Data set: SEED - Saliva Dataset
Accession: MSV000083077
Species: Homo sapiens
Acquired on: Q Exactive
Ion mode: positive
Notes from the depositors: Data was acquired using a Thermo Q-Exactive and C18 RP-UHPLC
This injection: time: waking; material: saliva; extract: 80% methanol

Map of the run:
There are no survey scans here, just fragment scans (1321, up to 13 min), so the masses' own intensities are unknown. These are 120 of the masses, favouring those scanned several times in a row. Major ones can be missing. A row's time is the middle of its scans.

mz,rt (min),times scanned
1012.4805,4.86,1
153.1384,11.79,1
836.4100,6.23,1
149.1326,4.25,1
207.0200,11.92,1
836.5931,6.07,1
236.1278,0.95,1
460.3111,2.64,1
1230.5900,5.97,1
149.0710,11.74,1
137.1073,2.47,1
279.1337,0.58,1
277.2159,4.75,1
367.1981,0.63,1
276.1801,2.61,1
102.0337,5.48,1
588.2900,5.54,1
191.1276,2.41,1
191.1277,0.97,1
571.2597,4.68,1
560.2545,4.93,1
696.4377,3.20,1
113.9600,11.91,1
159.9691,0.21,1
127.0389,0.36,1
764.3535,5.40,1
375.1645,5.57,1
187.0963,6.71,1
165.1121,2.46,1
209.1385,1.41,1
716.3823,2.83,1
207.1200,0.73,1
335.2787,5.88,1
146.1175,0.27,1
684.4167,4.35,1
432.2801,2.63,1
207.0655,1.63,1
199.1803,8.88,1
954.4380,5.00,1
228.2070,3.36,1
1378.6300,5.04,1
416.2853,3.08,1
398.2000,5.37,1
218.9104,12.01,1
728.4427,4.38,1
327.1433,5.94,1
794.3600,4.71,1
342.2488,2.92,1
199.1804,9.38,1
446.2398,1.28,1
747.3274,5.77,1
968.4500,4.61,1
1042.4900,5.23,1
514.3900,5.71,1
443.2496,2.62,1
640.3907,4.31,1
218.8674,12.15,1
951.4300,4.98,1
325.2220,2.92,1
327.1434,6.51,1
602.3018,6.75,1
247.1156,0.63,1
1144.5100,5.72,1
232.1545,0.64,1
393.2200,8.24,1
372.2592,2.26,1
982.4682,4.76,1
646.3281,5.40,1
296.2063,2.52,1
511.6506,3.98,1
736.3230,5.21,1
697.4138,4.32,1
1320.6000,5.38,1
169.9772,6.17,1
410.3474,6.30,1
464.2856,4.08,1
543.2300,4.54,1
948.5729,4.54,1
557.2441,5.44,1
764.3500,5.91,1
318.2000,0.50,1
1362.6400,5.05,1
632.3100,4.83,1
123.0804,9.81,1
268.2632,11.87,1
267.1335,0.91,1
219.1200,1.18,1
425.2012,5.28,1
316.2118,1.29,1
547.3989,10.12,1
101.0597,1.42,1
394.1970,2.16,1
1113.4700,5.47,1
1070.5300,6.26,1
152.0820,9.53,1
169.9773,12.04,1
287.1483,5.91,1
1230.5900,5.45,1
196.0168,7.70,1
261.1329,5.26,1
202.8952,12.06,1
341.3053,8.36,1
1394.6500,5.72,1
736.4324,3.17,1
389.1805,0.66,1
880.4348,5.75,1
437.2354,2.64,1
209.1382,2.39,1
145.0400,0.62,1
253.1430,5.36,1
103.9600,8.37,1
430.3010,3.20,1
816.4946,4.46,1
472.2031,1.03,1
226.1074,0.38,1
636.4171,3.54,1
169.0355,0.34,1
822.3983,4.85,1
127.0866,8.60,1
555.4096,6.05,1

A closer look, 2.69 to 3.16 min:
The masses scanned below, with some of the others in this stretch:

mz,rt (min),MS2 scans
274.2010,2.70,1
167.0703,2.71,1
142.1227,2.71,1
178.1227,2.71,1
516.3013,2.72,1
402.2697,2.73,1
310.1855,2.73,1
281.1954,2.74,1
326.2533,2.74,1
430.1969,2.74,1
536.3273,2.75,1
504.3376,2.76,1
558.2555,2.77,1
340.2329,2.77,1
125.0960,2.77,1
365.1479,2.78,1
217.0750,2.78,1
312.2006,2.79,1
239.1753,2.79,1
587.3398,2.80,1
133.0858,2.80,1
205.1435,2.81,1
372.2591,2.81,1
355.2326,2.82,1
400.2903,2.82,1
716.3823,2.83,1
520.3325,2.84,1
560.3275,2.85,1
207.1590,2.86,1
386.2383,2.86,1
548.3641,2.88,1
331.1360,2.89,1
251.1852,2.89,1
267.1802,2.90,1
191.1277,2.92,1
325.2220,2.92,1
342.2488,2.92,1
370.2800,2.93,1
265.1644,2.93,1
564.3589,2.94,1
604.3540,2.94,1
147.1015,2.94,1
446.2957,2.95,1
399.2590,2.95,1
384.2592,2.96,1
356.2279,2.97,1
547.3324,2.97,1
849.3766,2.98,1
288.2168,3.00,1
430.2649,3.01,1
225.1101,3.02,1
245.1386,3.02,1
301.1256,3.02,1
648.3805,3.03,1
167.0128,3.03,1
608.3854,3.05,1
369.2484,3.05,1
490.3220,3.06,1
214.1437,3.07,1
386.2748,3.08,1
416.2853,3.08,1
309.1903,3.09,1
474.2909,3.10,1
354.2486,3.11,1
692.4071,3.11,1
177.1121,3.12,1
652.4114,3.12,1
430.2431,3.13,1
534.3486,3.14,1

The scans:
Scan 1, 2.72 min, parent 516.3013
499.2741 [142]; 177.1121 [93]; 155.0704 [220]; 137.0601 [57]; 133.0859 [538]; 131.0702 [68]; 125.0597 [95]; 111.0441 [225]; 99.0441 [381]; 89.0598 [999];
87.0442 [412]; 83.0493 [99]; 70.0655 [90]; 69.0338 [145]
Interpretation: Tentative composition C22H46NO12+.
Candidates for C22H42O12 [M+NH4]+, with the chance of each: 28% OCCOCCOCCOCCOC1COC2C(OCCOCCOCCOCCO)COC12; 6% O=C(CCCCC(=O)OCCOCCOCCOCCO)OCCOCCOCCOCCO; 3% OCCOCCOCCOCCOCCOC1COC2C(OCCOCCOCCO)COC12 (in silico); 63% something else
Assigned peaks: m/z 499.2741 C22H43O12+ loss of NH3; m/z 177.1121 C8H17O4+; m/z 155.0704 C8H11O3+; m/z 137.0601 C8H9O2+; m/z 133.0859 C6H13O3+; m/z 131.0702 C6H11O3+; m/z 125.0597 C7H9O2+; m/z 111.0441 C6H7O2+; m/z 99.0441 C5H7O2+; m/z 89.0598 C4H9O2+; m/z 87.0442 C4H7O2+; m/z 83.0493 C5H7O+; m/z 69.0338 C4H5O+

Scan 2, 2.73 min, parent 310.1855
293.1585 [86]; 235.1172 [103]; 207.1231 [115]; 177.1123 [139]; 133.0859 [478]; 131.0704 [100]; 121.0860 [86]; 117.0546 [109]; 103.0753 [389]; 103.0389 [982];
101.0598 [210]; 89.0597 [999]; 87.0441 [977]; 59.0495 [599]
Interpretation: Tentative composition C13H28NO7+.
Assigned peaks: m/z 293.1585 C13H25O7+ loss of NH3; m/z 235.1172 C10H19O6+ loss of C3H9NO; m/z 207.1231 C9H19O5+ loss of C4H9NO2; m/z 177.1123 C8H17O4+ loss of C5H11NO3; m/z 133.0859 C6H13O3+ loss of C7H15NO4; m/z 131.0704 C6H11O3+ loss of C7H17NO4; m/z 121.0860 C5H13O3+ loss of C8H15NO4; m/z 117.0546 C5H9O3+ loss of C8H19NO4; m/z 103.0753 C5H11O2+; m/z 103.0389 C4H7O3+; m/z 101.0598 C5H9O2+; m/z 89.0597 C4H9O2+; m/z 87.0441 C4H7O2+; m/z 59.0495 C3H7O+

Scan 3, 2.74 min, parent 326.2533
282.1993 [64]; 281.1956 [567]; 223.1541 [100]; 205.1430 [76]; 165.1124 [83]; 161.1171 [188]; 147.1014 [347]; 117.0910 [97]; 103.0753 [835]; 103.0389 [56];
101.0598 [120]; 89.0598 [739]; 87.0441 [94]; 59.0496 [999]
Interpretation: Tentative composition C15H36NO6+.
Assigned peaks: m/z 281.1956 C13H29O6+ loss of C2H7N; m/z 223.1541 C10H23O5+ loss of C5H13NO; m/z 165.1124 C7H17O4+ loss of C8H19NO2; m/z 161.1171 C8H17O3+; m/z 147.1014 C7H15O3+; m/z 117.0910 C6H13O2+; m/z 103.0753 C5H11O2+; m/z 103.0389 C4H7O3+; m/z 101.0598 C5H9O2+; m/z 89.0598 C4H9O2+; m/z 87.0441 C4H7O2+; m/z 59.0496 C3H7O+

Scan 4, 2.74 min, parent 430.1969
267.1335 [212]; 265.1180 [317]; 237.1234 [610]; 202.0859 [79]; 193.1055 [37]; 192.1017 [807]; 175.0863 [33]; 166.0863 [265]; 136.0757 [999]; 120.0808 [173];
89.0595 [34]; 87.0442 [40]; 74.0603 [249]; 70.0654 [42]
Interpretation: Likely Tyr-Thr-Phe, CC(O)C(NC(=O)C(N)Cc1ccc(O)cc1)C(=O)NC(Cc1ccccc1)C(=O)O or a close isomer (C22H27N3O6, [M+H]+). Likely class: Carboxylic acids and derivatives.
Assigned peaks: m/z 267.1335 C13H19N2O4+ loss of C9H9NO2; m/z 265.1180 C13H17N2O4+ loss of C9H11NO2; m/z 237.1234 C12H17N2O3+ loss of C10H11NO3; m/z 202.0859 C12H12NO2+; m/z 192.1017 C11H14NO2+; m/z 166.0863 C9H12NO2+; m/z 136.0757 C8H10NO+; m/z 120.0808 C8H10N+; m/z 74.0603 C3H8NO+; m/z 70.0654 C4H8N+

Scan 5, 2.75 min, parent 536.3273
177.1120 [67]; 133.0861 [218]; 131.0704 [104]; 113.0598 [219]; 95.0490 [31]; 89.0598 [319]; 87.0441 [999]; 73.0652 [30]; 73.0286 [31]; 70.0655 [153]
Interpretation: C22H50NO13+; most likely C22H46O13 as [M+NH4]+. No structure assigned.
Assigned peaks: m/z 177.1120 C8H17O4+; m/z 133.0861 C6H13O3+; m/z 131.0704 C6H11O3+; m/z 113.0598 C6H9O2+; m/z 89.0598 C4H9O2+; m/z 87.0441 C4H7O2+

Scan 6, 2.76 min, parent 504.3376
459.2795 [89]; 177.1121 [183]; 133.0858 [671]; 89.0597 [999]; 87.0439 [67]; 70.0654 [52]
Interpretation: [M+NH4]+ of C22H46O11; best candidate, uncertain: CCOCCOCCOCCOCCOCCOCCOCCOCCOCCOCCO. Likely class: Organooxygen compounds.
Candidates for C22H46O11 [M+NH4]+, with the chance of each: 64% CCOCCOCCOCCOCCOCCOCCOCCOCCOCCOCCO; 3% OCCOCCOCCOCCOCCCCOCCOCCOCCOCCOCCO; 33% something else
Assigned peaks: m/z 459.2795 C20H43O11+ loss of C2H7N; m/z 177.1121 C8H17O4+; m/z 133.0858 C6H13O3+; m/z 89.0597 C4H9O2+; m/z 87.0439 C4H7O2+

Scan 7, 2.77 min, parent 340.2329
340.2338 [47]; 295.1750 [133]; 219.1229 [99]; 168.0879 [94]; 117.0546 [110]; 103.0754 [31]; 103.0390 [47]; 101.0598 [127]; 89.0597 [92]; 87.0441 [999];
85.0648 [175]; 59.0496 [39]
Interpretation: Tentative composition C15H34NO7+.
Candidates for C15H30O7 [M+NH4]+, with the chance of each: 17% C=C(C)OCCOCCOCCOCCOCCOCCO; 12% CC(=O)OCCOCCOCCOCCOCCOC(C)C; 71% something else
Assigned peaks: m/z 340.2338 C15H34NO7+ precursor; m/z 295.1750 C13H27O7+ loss of C2H7N; m/z 117.0546 C5H9O3+; m/z 103.0390 C4H7O3+; m/z 101.0598 C5H9O2+; m/z 89.0597 C4H9O2+; m/z 87.0441 C4H7O2+; m/z 85.0648 C5H9O+

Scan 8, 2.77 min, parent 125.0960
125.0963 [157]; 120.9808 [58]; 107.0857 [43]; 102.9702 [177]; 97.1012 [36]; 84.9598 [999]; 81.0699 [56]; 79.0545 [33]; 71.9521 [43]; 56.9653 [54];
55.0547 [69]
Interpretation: Tentative composition C8H13O+. Possibly formed in the source. Much of the strong signal is not assigned to this ion.

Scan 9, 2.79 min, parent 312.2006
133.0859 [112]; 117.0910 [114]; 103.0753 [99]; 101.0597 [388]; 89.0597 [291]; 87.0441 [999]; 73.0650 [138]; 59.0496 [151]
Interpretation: Tentative composition C13H30NO7+.
Candidates for C13H26O7 [M+NH4]+, with the chance of each: 7% COCCOCCOCCOCCOCCC(=O)OC; 7% COCCOCCOCCOCCOCCOC(C)=O; 86% something else
Assigned peaks: m/z 133.0859 C6H13O3+ loss of C7H17NO4; m/z 117.0910 C6H13O2+ loss of C7H17NO5; m/z 103.0753 C5H11O2+; m/z 101.0597 C5H9O2+; m/z 89.0597 C4H9O2+; m/z 87.0441 C4H7O2+; m/z 73.0650 C4H9O+; m/z 59.0496 C3H7O+

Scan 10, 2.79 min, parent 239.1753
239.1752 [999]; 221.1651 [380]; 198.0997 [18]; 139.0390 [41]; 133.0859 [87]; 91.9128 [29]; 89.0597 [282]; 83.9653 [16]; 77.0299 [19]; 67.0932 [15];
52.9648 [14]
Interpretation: C13H23N2O2+; most likely C13H22N2O2 as [M+H]+. No structure assigned. A better scan would help confirm this.
Candidates for C13H22N2O2 [M+H]+, with the chance of each: 25% 10-(1H-imidazol-5-yl)decanoic acid, O=C(O)CCCCCCCCCc1cnc[nH]1; 8% 9-(1-methylimidazol-2-yl)nonanoic acid, Cn1ccnc1CCCCCCCCC(=O)O; 67% something else
Assigned peaks: m/z 239.1752 C13H23N2O2+ precursor; m/z 221.1651 C13H21N2O+ loss of H2O

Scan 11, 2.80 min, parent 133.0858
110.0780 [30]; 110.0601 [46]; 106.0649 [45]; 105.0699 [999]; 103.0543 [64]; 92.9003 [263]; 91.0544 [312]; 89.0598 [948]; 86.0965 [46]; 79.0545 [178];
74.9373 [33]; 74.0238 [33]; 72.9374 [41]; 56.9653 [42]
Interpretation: The ion is C6H13O3+. Possibly formed in the source.

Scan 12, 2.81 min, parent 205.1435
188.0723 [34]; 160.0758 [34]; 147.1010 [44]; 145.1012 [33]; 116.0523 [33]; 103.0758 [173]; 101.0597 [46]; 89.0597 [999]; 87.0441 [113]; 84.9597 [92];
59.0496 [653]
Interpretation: The ion is C10H21O4+.
Candidates for C10H20O4 [M+H]+, with the chance of each: 15% 1,4,7,11-tetraoxacyclotetradecane, C1COCCCOCCOCCOC1; 4% 1,4,8,11-tetraoxacyclotetradecane, C1COCCOCCCOCCOC1; 81% something else
Assigned peaks: m/z 147.1010 C7H15O3+ loss of C3H6O; m/z 103.0758 C5H11O2+ loss of C5H10O2; m/z 101.0597 C5H9O2+ loss of C5H12O2; m/z 89.0597 C4H9O2+ loss of C6H12O2; m/z 87.0441 C4H7O2+ loss of C6H14O2; m/z 59.0496 C3H7O+ loss of C7H14O3

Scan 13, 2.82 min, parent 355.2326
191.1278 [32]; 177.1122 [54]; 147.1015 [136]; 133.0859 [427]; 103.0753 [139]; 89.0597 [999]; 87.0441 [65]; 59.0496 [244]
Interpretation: C16H35O8+; most likely C16H34O8 as [M+H]+. No structure assigned.
Candidates for C16H34O8 [M+H]+, with the chance of each: 23% COCCOCCOCCOCCOCCOCCOCCOC; 5% COCCOCCOCCOCCOCCOCCOCCCO; 72% something else
Assigned peaks: m/z 177.1122 C8H17O4+ loss of C8H18O4; m/z 147.1015 C7H15O3+; m/z 133.0859 C6H13O3+; m/z 103.0753 C5H11O2+; m/z 89.0597 C4H9O2+; m/z 87.0441 C4H7O2+; m/z 59.0496 C3H7O+

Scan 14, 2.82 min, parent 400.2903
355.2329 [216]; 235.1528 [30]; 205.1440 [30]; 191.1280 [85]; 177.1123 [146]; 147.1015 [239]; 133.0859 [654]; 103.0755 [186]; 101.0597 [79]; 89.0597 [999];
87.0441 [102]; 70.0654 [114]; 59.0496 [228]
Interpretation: Tentative composition C18H42NO8+.
Assigned peaks: m/z 355.2329 C16H35O8+ loss of C2H7N; m/z 191.1280 C9H19O4+; m/z 177.1123 C8H17O4+; m/z 147.1015 C7H15O3+; m/z 133.0859 C6H13O3+; m/z 103.0755 C5H11O2+; m/z 101.0597 C5H9O2+; m/z 89.0597 C4H9O2+; m/z 87.0441 C4H7O2+; m/z 59.0496 C3H7O+

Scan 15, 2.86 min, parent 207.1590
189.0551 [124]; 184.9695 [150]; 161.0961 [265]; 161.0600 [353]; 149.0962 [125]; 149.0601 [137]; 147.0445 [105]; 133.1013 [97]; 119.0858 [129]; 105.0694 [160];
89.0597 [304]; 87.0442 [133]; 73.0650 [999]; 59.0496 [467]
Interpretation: C10H23O4+; most likely C10H22O4 as [M+H]+. No structure assigned.
Candidates for C10H22O4 [M+H]+, with the chance of each: 11% COCC(C)OCC(C)OCC(C)O; 5% CC(C)OCCOCCOC(C)CO (in silico); 84% something else
Assigned peaks: m/z 119.0858 C9H11+; m/z 105.0694 C8H9+; m/z 89.0597 C4H9O2+ loss of C6H14O2; m/z 87.0442 C4H7O2+; m/z 73.0650 C4H9O+ loss of C6H14O3; m/z 59.0496 C3H7O+ loss of C7H16O3

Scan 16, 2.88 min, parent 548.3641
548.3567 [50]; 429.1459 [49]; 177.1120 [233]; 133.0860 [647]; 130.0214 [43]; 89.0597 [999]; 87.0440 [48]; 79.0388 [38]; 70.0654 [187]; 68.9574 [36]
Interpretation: C24H54NO12+; most likely C24H50O12 as [M+NH4]+. No structure assigned.
Candidates for C24H50O12 [M+NH4]+, with the chance of each: 13% CCOCCOCCOCCOCCOCCOCCOCCOCCOCCOCCOCCO (in silico); 87% something else
Assigned peaks: m/z 177.1120 C8H17O4+; m/z 133.0860 C6H13O3+; m/z 89.0597 C4H9O2+; m/z 87.0440 C4H7O2+

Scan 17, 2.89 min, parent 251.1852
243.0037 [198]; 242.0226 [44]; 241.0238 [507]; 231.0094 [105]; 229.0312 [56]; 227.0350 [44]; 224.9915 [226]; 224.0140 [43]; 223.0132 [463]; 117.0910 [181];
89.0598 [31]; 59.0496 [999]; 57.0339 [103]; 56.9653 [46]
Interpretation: The ion is C12H27O5+. A better scan would help confirm this. Much of the strong signal is not assigned to this ion.

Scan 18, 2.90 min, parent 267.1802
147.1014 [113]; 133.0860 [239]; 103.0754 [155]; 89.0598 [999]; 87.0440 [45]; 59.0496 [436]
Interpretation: C12H27O6+; most likely C12H26O6 as [M+H]+. No structure assigned. Likely class: Organooxygen compounds.
Candidates for C12H26O6 [M+H]+, with the chance of each: 8% CC(O)COCCOCCOCCOCC(C)O; 5% CC(CO)OCCOCCOCCOC(C)CO; 5% OCCCOCCOCCOCCOCCCO; 4% CC(CO)OCC(C)OCCOCCOCCO (in silico); 3% CC(O)COC(C)COCCOCCOCCO (in silico); 75% something else
Assigned peaks: m/z 147.1014 C7H15O3+ loss of C5H12O3; m/z 133.0860 C6H13O3+ loss of C6H14O3; m/z 103.0754 C5H11O2+ loss of C7H16O4; m/z 89.0598 C4H9O2+ loss of C8H18O4; m/z 87.0440 C4H7O2+; m/z 59.0496 C3H7O+

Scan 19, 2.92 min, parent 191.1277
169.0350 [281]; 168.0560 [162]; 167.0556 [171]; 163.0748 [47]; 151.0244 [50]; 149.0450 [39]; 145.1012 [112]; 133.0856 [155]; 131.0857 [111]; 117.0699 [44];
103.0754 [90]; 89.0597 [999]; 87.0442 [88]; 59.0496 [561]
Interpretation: C9H19O4+; most likely C9H18O4 as [M+H]+. No structure assigned.
Assigned peaks: m/z 133.0856 C6H13O3+ loss of C3H6O; m/z 103.0754 C5H11O2+ loss of C4H8O2; m/z 89.0597 C4H9O2+ loss of C5H10O2; m/z 87.0442 C4H7O2+ loss of C5H12O2; m/z 59.0496 C3H7O+ loss of C6H12O3

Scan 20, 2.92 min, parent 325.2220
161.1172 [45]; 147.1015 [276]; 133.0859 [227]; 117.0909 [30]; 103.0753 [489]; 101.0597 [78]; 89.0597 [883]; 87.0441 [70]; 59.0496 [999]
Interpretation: C15H33O7+; most likely C15H32O7 as [M+H]+. No structure assigned. Likely class: Organooxygen compounds.
Candidates for C15H32O7 [M+H]+, with the chance of each: 6% OCCCOCCCOCCCOCCOCCOCCO (in silico); 5% CCOCCOCCOCCOCCOCCOCCOC; 3% COCCOCCCOCCOCCOCCOCCOC (in silico); 86% something else
Assigned peaks: m/z 161.1172 C8H17O3+ loss of C7H16O4; m/z 147.1015 C7H15O3+ loss of C8H18O4; m/z 133.0859 C6H13O3+ loss of C9H20O4; m/z 103.0753 C5H11O2+; m/z 101.0597 C5H9O2+; m/z 89.0597 C4H9O2+; m/z 87.0441 C4H7O2+; m/z 59.0496 C3H7O+

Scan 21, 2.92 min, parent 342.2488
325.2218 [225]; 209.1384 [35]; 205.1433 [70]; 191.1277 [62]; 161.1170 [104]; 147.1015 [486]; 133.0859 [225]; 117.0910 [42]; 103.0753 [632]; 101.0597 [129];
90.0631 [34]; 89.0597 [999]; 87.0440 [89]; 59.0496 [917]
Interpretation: Elutes with scan 20, and the two masses fit one molecule, C15H32O7, as [M+H]+ there and [M+NH4]+ here. The ion is then C15H36NO7+.
Candidates for C15H32O7 [M+NH4]+, with the chance of each: 11% CCOCCOCCOCCOCCOCCOCCOC; 8% COCCOCCCOCCOCCOCCOCCOC (in silico); 3% OCCCOCCCOCCCOCCOCCOCCO (in silico); 78% something else
Assigned peaks: m/z 325.2218 C15H33O7+ loss of NH3; m/z 161.1170 C8H17O3+; m/z 147.1015 C7H15O3+; m/z 133.0859 C6H13O3+; m/z 117.0910 C6H13O2+; m/z 103.0753 C5H11O2+; m/z 101.0597 C5H9O2+; m/z 89.0597 C4H9O2+; m/z 87.0440 C4H7O2+; m/z 59.0496 C3H7O+

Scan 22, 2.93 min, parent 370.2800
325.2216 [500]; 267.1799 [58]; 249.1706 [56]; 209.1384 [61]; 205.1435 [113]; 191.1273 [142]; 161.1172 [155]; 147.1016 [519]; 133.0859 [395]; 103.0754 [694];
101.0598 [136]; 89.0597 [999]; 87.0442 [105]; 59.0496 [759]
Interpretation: Tentative composition C17H40NO7+.
Candidates for C17H36O7 [M+NH4]+, with the chance of each: 19% CCCCOCCOCCOCCOCCOCCOCCOC; 3% COCCOCCOCCOCCOCCOCCOC(C)(C)C; 78% something else
Assigned peaks: m/z 325.2216 C15H33O7+ loss of C2H7N; m/z 267.1799 C12H27O6+ loss of C5H13NO; m/z 209.1384 C9H21O5+ loss of C8H19NO2; m/z 191.1273 C9H19O4+; m/z 161.1172 C8H17O3+; m/z 147.1016 C7H15O3+; m/z 133.0859 C6H13O3+; m/z 103.0754 C5H11O2+; m/z 101.0598 C5H9O2+; m/z 89.0597 C4H9O2+; m/z 87.0442 C4H7O2+; m/z 59.0496 C3H7O+

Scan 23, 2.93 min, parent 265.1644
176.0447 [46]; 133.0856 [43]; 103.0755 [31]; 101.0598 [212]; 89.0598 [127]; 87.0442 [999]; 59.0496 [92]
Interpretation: [M+H]+ of C12H24O6; best candidate, uncertain: 18-Crown-6, C1COCCOCCOCCOCCOCCO1.
Candidates for C12H24O6 [M+H]+, with the chance of each: 52% 18-Crown-6, C1COCCOCCOCCOCCOCCO1; 5% 2-[2-[2-(2-ethoxyethoxy)ethoxy]ethoxy]ethyl acetate, CCOCCOCCOCCOCCOC(C)=O (in silico); 43% something else
Assigned peaks: m/z 133.0856 C6H13O3+ loss of C6H12O3; m/z 101.0598 C5H9O2+ loss of C7H16O4; m/z 89.0598 C4H9O2+ loss of C8H16O4; m/z 87.0442 C4H7O2+ loss of C8H18O4; m/z 59.0496 C3H7O+

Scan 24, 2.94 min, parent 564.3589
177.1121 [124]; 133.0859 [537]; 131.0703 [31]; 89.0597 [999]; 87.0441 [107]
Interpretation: [M+NH4]+, C24H50O13, OCCOCCOCCOCCOCCOCCOCCOCCOCCOCCOCCOCCO, dodecaethylene glycol [level 2].
Assigned peaks: m/z 177.1121 C8H17O4+ (piece *CCOCCOCCOCCO); m/z 133.0859 C6H13O3+ (piece *CCOCCOCCO); m/z 131.0703 C6H11O3+; m/z 89.0597 C4H9O2+ (piece *CCOCCO); m/z 87.0441 C4H7O2+

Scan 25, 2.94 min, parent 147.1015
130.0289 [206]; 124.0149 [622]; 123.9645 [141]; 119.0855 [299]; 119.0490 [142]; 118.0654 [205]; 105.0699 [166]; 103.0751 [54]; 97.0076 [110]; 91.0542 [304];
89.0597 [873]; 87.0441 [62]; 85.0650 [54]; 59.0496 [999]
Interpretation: C7H15O3+; most likely C7H14O3 as [M+H]+. No structure assigned.

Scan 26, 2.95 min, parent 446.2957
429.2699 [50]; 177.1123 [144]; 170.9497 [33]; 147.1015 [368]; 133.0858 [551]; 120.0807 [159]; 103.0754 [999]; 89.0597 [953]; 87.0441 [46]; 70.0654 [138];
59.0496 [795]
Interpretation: Likely nonaethylene glycol monomethyl ether, COCCOCCOCCOCCOCCOCCOCCOCCOCCO (C19H40O10, [M+NH4]+).
Candidates for C19H40O10 [M+NH4]+, with the chance of each: 74% nonaethylene glycol monomethyl ether, COCCOCCOCCOCCOCCOCCOCCOCCOCCO; 26% something else
Assigned peaks: m/z 429.2699 C19H41O10+ loss of NH3; m/z 177.1123 C8H17O4+; m/z 147.1015 C7H15O3+ (piece *CCOCCOCCOC); m/z 133.0858 C6H13O3+; m/z 103.0754 C5H11O2+ (piece *CCOCCOC); m/z 89.0597 C4H9O2+; m/z 87.0441 C4H7O2+; m/z 59.0496 C3H7O+

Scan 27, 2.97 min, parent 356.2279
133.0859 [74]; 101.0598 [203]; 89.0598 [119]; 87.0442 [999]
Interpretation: C15H34NO8+; most likely C15H30O8 as [M+NH4]+. No structure assigned.
Assigned peaks: m/z 133.0859 C6H13O3+; m/z 101.0598 C5H9O2+; m/z 89.0598 C4H9O2+; m/z 87.0442 C4H7O2+

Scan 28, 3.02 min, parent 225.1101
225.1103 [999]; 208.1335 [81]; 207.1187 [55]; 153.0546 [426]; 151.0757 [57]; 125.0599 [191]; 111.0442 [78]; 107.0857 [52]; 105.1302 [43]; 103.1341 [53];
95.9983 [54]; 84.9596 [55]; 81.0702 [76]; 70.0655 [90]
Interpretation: Low-mass fragments fit 153.0546 C8H9O3+, 81.0702 C6H9+, 70.0655 C4H8N+. Commonly read as 70.0655 (proline immonium), though other structures fit. Formula: undetermined. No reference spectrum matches.

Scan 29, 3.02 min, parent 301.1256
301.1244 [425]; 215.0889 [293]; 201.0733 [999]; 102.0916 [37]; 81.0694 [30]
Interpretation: Tentative composition C12H22NaO7+. Another ion of the same compound would help confirm this.
Assigned peaks: m/z 301.1244 C12H22NaO7+ precursor; m/z 215.0889 C8H16NaO5+ loss of C4H6O2; m/z 201.0733 C7H14NaO5+ loss of C5H8O2

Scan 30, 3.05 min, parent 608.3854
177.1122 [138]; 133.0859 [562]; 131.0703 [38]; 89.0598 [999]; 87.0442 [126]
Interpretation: C26H54O14, [M+NH4]+: HO-PEG13-OH or an isomer (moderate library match). OCCOCCOCCOCCOCCOCCOCCOCCOCCOCCOCCOCCOCCO.
Assigned peaks: m/z 177.1122 C8H17O4+; m/z 133.0859 C6H13O3+; m/z 89.0598 C4H9O2+; m/z 87.0442 C4H7O2+

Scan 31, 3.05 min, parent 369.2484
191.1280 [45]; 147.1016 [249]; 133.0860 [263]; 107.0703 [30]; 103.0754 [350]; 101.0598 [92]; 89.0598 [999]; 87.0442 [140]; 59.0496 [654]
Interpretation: C17H37O8+; most likely C17H36O8 as [M+H]+. No structure assigned.
Assigned peaks: m/z 191.1280 C9H19O4+ loss of C8H18O4; m/z 147.1016 C7H15O3+; m/z 133.0860 C6H13O3+; m/z 103.0754 C5H11O2+; m/z 101.0598 C5H9O2+; m/z 89.0598 C4H9O2+; m/z 87.0442 C4H7O2+; m/z 59.0496 C3H7O+

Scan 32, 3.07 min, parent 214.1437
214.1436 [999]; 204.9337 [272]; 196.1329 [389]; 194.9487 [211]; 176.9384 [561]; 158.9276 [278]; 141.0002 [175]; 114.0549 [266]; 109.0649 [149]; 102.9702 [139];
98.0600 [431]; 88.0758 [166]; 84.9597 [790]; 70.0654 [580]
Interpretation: Tentative composition C11H20NO3+.

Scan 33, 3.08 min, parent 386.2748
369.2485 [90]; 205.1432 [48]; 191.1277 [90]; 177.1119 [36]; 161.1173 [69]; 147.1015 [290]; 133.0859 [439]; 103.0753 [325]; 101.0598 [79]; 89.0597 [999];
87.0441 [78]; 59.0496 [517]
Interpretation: Elutes with scan 31, and together they fit one molecule, C17H36O8, as [M+H]+ there and [M+NH4]+ here. The ion is then C17H40NO8+.
Assigned peaks: m/z 369.2485 C17H37O8+ loss of NH3; m/z 205.1432 C10H21O4+; m/z 191.1277 C9H19O4+; m/z 161.1173 C8H17O3+; m/z 147.1015 C7H15O3+; m/z 133.0859 C6H13O3+; m/z 103.0753 C5H11O2+; m/z 101.0598 C5H9O2+; m/z 89.0597 C4H9O2+; m/z 87.0441 C4H7O2+; m/z 59.0496 C3H7O+

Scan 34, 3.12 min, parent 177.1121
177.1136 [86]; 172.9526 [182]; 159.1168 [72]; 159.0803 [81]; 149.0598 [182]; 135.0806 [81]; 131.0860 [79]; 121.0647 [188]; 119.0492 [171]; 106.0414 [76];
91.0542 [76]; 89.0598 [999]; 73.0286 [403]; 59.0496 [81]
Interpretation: The ion is C8H17O4+.
Assigned peaks: m/z 177.1136 C8H17O4+ precursor; m/z 91.0542 C7H7+; m/z 89.0598 C4H9O2+ loss of C4H8O2; m/z 73.0286 C3H5O2+ loss of C5H12O2; m/z 59.0496 C3H7O+ loss of C5H10O3

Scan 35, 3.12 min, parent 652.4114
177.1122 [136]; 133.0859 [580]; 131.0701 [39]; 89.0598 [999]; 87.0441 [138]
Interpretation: Formula C28H58O15, ion [M+NH4]+. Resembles HO-PEG14-OH (OCCOCCOCCOCCOCCOCCOCCOCCOCCOCCOCCOCCOCCOCCO) but not peak for peak; possibly an isomer.
Assigned peaks: m/z 177.1122 C8H17O4+; m/z 133.0859 C6H13O3+; m/z 131.0701 C6H11O3+; m/z 89.0598 C4H9O2+; m/z 87.0441 C4H7O2+

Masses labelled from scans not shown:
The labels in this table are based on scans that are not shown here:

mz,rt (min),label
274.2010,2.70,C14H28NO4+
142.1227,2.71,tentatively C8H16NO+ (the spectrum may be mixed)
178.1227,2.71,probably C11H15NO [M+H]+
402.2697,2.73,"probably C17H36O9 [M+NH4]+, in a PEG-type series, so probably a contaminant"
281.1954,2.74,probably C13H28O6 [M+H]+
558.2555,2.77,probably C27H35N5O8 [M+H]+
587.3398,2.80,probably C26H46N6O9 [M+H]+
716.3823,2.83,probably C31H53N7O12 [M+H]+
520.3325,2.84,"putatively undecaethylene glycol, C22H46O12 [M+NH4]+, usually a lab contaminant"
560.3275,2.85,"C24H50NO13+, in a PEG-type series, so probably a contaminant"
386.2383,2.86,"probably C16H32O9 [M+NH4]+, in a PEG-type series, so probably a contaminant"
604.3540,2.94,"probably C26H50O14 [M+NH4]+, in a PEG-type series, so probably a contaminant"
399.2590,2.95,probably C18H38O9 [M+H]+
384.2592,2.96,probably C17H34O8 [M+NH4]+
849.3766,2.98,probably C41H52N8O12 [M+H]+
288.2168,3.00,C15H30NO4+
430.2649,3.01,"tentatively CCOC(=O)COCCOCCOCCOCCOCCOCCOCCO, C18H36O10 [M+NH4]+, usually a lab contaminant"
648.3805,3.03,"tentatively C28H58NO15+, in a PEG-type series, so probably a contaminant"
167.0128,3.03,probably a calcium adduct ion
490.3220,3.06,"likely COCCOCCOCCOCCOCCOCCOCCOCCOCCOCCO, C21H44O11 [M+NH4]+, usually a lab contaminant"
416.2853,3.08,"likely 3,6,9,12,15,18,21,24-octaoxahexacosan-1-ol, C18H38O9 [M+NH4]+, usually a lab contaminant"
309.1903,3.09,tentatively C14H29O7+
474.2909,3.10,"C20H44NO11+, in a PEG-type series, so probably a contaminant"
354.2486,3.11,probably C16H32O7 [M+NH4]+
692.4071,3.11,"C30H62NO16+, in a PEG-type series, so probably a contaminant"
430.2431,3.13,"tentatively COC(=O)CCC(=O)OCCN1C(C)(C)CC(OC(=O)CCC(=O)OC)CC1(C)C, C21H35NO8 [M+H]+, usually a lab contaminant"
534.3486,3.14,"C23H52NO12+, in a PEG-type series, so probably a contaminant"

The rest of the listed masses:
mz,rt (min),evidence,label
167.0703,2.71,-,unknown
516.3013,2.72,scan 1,"tentatively C22H46NO12+, in a PEG-type series, so probably a contaminant"
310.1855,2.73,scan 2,tentatively C13H28NO7+
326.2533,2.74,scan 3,tentatively C15H36NO6+
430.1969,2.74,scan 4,"likely Tyr-Thr-Phe or an isomer, C22H27N3O6 [M+H]+"
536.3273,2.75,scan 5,probably C22H46O13 [M+NH4]+
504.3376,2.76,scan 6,"tentatively CCOCCOCCOCCOCCOCCOCCOCCOCCOCCOCCO, C22H46O11 [M+NH4]+, usually a lab contaminant"
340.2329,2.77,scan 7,tentatively C15H34NO7+
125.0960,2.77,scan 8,tentatively C8H13O+ (the spectrum may be mixed)
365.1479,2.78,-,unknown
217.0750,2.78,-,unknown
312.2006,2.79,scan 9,tentatively C13H30NO7+
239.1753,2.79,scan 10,probably C13H22N2O2 [M+H]+
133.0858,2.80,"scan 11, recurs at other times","probably C6H13O3+ (perhaps background, or a peak's tail)"
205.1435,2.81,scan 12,C10H21O4+
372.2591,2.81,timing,probably [M+NH4]+ of the molecule that gives 355.2326 (C16H34O8)
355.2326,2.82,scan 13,probably C16H34O8 [M+H]+
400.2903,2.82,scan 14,tentatively C18H42NO8+
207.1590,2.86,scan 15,probably C10H22O4 [M+H]+
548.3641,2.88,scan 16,"probably C24H50O12 [M+NH4]+, in a PEG-type series, so probably a contaminant"
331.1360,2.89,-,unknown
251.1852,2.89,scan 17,probably C12H27O5+ (the spectrum may be mixed)
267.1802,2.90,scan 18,probably C12H26O6 [M+H]+
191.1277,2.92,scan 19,probably C9H18O4 [M+H]+
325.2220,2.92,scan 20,probably C15H32O7 [M+H]+
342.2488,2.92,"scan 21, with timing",probably [M+NH4]+ of the molecule that gives 325.2220 (C15H32O7)
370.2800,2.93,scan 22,tentatively C17H40NO7+
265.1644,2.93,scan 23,"tentatively 18-Crown-6, C12H24O6 [M+H]+, usually a lab contaminant"
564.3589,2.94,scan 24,"putatively dodecaethylene glycol, C24H50O13 [M+NH4]+, usually a lab contaminant"
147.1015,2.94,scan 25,probably C7H14O3 [M+H]+
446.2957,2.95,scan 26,"likely nonaethylene glycol monomethyl ether, C19H40O10 [M+NH4]+, usually a lab contaminant"
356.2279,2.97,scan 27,probably C15H30O8 [M+NH4]+
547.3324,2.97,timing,"probably [M+H]+ of the molecule that gives 564.3589 (putatively dodecaethylene glycol), usually a lab contaminant"
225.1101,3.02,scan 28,unknown
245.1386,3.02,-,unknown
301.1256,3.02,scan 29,tentatively C12H22NaO7+
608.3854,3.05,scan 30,"tentatively HO-PEG13-OH or an isomer, C26H54O14 [M+NH4]+, usually a lab contaminant"
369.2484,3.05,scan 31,probably C17H36O8 [M+H]+
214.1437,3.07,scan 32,tentatively C11H20NO3+
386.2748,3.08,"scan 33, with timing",probably [M+NH4]+ of the molecule that gives 369.2484 (C17H36O8)
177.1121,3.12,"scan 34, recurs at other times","C8H17O4+ (perhaps background, or a peak's tail)"
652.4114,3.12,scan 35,"tentatively HO-PEG14-OH or an isomer, C28H58O15 [M+NH4]+, usually a lab contaminant"

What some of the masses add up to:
- At 2.82 min, 2 masses probably come from one molecule, C16H34O8: 355.2326 [M+H]+ and 372.2591 [M+NH4]+.
- At 2.92 min, 2 masses probably come from one molecule, C15H32O7: 325.2220 [M+H]+ and 342.2488 [M+NH4]+.
- At 2.94 min, 2 masses probably come from one molecule, putatively dodecaethylene glycol (C24H50O13), usually a lab contaminant: 564.3589 [M+NH4]+ and 547.3324 [M+H]+.
- At 3.05 min, 2 masses probably come from one molecule, C17H36O8: 369.2484 [M+H]+ and 386.2748 [M+NH4]+.